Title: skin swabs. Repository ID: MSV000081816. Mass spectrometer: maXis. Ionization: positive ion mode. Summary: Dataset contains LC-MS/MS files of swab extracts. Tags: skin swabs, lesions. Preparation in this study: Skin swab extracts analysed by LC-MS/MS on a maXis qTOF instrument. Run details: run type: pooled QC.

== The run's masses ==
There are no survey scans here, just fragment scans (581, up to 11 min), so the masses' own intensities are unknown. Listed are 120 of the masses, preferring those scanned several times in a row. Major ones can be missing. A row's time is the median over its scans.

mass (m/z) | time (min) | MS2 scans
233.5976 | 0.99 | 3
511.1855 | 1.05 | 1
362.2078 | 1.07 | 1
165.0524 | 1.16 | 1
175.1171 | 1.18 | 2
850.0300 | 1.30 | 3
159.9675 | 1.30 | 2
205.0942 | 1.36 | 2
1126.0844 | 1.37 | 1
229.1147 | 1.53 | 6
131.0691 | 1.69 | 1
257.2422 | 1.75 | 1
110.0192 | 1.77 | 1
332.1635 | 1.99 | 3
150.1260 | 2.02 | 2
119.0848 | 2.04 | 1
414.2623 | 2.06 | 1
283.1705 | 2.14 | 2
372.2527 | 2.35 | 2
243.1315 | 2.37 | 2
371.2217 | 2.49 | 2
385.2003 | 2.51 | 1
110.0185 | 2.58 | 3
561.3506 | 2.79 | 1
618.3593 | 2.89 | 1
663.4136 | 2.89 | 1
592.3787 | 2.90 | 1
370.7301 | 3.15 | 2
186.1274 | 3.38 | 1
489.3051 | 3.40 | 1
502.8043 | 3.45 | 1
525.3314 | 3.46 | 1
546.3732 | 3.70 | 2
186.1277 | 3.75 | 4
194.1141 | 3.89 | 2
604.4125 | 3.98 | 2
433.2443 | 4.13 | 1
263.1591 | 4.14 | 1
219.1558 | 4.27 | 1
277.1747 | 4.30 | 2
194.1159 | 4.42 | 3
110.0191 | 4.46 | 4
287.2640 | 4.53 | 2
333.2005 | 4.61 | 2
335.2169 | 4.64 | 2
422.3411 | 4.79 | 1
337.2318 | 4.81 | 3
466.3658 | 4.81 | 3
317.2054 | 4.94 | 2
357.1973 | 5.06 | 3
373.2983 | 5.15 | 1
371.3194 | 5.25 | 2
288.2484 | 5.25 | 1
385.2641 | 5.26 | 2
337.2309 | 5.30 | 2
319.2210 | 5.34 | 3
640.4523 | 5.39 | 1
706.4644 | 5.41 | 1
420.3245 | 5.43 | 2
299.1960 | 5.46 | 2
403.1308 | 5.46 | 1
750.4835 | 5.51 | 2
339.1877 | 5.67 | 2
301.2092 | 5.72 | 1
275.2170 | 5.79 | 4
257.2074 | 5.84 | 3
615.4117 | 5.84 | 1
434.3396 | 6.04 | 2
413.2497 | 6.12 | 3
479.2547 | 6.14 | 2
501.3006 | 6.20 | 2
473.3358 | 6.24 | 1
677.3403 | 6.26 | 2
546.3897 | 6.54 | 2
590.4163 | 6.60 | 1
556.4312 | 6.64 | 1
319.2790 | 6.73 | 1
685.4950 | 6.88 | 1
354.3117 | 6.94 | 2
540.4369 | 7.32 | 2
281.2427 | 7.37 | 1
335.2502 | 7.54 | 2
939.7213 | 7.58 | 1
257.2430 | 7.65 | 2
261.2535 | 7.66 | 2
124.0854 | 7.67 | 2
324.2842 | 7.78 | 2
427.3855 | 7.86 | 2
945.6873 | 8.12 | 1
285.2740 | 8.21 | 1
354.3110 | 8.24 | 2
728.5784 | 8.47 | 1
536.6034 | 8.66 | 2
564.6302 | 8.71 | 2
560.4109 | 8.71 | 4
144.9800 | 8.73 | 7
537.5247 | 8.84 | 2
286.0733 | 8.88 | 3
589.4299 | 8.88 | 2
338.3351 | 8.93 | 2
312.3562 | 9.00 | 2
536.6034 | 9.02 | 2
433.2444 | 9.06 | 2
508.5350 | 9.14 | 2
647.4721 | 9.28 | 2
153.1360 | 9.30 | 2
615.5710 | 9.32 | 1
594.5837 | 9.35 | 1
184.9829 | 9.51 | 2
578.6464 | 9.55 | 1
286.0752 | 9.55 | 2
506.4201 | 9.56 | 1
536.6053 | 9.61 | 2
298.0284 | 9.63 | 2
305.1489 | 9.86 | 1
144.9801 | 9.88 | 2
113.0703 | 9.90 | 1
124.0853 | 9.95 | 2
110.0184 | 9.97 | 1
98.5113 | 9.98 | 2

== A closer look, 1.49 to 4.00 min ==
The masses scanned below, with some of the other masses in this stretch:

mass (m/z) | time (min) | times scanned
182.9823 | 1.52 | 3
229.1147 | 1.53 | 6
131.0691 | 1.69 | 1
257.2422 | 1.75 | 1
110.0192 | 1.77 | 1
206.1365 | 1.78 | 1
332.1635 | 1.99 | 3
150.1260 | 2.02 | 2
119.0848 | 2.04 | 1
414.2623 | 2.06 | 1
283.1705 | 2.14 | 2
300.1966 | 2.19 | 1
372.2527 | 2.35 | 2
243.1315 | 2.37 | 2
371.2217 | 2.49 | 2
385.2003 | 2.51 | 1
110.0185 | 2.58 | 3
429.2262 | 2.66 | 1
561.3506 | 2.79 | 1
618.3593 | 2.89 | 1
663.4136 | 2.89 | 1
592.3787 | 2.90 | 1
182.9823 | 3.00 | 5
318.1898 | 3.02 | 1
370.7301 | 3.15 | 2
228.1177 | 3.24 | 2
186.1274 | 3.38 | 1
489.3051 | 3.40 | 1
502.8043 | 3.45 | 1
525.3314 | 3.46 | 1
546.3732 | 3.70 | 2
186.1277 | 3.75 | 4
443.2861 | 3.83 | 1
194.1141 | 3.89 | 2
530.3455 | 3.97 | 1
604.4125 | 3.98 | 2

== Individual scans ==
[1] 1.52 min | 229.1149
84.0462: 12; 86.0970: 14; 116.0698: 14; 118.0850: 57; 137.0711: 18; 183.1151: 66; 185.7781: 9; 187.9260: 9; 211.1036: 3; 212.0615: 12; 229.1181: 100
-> Low-mass fragments fit 118.0850 C5H12NO2+, 116.0698 C5H10NO2+, 86.0970 C5H12N+. Commonly read as 86.0970 (leucine or isoleucine immonium), though other structures fit. Formula: undetermined. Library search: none.

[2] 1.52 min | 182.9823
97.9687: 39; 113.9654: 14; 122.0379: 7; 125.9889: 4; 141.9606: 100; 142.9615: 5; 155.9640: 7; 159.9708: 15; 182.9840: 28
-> Reads as inorganic or metal-containing ion.

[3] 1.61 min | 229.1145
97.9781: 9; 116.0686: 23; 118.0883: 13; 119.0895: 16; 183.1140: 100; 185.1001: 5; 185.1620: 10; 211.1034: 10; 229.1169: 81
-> Mass differences fit H2O to 211.1034. Low-mass fragments fit 116.0686 C5H10NO2+. Formula: undetermined. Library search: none.

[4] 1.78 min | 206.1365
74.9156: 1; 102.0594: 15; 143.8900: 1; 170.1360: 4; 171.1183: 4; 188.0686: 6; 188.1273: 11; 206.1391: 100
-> The ion is C9H20NO4+. This scan alone may not settle the call.

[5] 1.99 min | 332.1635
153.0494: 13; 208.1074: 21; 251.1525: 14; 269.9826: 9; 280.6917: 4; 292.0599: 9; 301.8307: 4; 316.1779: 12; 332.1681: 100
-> Ion formula probably C13H27NNaO7+. Another ion of the same compound would help confirm this.

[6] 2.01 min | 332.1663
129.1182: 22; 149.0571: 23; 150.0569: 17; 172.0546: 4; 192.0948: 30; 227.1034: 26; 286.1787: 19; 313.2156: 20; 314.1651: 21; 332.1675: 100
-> The ion is C13H27NNaO7+. Another ion of the same compound would help confirm this. Some main peaks are unassigned, so the spectrum may be mixed.

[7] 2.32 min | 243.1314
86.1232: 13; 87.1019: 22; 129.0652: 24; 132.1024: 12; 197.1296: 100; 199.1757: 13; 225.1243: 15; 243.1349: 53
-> Likely formula C11H18N2O4 ([M+H]+, ion C11H19N2O4+). Class: Carboxylic acids and derivatives. This scan alone may not settle the call.
Chance of each structure for C11H18N2O4 [M+H]+:
  Pyroglutamylleucine, CC(C)CC(NC(=O)C1CCC(=O)N1)C(=O)O: 0.29
  PyroglutamylIsoleucine, CCC(C)C(NC(=O)C1CCC(=O)N1)C(=O)O: 0.20
  2-[(5-oxopyrrolidine-2-carbonyl)amino]hexanoic acid, CCCCC(NC(=O)C1CCC(=O)N1)C(=O)O: 0.18
  not listed: 0.33
Peaks:
  243.1349 C11H19N2O4+ precursor
  225.1243 C11H17N2O3+ (loss of H2O)
  197.1296 C10H17N2O2+ (loss of CH2O2)
  132.1024 C6H14NO2+
  129.0652 C5H9N2O2+

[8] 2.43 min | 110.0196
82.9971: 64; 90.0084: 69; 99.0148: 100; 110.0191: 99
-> Reads as inorganic or metal-containing ion. This scan alone may not settle the call.

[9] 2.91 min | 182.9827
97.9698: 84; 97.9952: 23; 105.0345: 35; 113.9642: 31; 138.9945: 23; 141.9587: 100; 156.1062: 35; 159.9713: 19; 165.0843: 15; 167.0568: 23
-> Reads as inorganic or metal-containing ion.

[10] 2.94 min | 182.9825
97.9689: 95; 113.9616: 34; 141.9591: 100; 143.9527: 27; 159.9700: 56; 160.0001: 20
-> Reads as inorganic or metal-containing ion.

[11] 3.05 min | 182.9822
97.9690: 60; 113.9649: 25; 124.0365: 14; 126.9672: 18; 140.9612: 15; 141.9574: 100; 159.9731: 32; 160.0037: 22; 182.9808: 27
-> Reads as inorganic or metal-containing ion.

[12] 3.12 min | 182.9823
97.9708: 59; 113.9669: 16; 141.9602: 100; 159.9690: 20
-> Reads as inorganic or metal-containing ion.

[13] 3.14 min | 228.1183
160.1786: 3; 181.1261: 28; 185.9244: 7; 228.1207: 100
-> Ion formula probably C9H19NNaO4+. Another ion of the same compound would help confirm this.

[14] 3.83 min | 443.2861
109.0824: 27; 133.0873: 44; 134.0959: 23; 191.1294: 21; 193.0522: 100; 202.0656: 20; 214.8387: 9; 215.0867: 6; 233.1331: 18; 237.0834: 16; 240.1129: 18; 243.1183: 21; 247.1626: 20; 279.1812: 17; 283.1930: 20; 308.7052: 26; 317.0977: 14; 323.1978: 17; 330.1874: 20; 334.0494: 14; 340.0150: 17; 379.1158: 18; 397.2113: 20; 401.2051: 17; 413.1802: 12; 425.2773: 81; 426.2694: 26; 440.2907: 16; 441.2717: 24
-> Mass differences fit H2O to 425.2773. Ranked ion formulas (unconfirmed): C19H44N2O7P+, score 0.22; C26H39N2O4+, score 0.20. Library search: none.

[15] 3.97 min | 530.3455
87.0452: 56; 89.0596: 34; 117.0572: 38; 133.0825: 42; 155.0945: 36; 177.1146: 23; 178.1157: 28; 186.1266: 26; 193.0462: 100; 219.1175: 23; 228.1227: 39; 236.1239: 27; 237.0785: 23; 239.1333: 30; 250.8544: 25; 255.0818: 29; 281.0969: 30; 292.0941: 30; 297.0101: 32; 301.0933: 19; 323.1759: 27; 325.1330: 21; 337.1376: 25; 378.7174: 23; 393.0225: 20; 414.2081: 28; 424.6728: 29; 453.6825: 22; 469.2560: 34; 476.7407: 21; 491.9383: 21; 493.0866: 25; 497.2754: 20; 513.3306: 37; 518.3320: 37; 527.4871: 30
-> Low-mass fragments fit 89.0596 C4H9O2+, 87.0452 C4H7O2+. Commonly read as 89.0596 (polyethylene glycol unit), though other structures fit. Formula: undetermined. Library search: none.

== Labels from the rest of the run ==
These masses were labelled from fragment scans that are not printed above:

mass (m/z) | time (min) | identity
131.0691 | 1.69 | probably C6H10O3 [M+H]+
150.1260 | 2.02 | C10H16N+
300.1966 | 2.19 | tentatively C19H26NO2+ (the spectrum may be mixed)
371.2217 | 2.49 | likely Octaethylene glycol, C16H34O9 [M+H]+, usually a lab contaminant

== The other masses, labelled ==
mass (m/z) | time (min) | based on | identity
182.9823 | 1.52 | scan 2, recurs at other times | probably an inorganic or metal-containing ion (perhaps background, or a peak's tail)
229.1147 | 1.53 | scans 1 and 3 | unknown
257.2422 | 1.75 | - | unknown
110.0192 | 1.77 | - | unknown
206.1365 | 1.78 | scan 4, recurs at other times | probably C9H20NO4+ (perhaps background, or a peak's tail)
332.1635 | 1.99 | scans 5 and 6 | tentatively C13H27NNaO7+
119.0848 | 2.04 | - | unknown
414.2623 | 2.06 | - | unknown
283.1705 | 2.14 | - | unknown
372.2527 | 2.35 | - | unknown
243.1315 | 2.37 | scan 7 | probably C11H18N2O4 [M+H]+
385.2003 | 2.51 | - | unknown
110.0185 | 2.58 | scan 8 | probably an inorganic or metal-containing ion
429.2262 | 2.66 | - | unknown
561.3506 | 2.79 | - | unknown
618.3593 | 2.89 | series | probably a PEG-type polymer or detergent, in a series with steps of C2H4O
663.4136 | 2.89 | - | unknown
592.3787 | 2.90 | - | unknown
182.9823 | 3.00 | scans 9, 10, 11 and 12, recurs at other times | probably an inorganic or metal-containing ion (perhaps background, or a peak's tail)
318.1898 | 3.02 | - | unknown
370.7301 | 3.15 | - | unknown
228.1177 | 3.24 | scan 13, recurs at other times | tentatively C9H19NNaO4+ (perhaps background, or a peak's tail)
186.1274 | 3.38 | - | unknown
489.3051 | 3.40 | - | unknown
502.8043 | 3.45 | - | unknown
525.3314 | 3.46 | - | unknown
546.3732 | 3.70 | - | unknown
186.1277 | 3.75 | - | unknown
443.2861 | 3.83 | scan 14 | unknown
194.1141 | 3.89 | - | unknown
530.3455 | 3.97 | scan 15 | unknown
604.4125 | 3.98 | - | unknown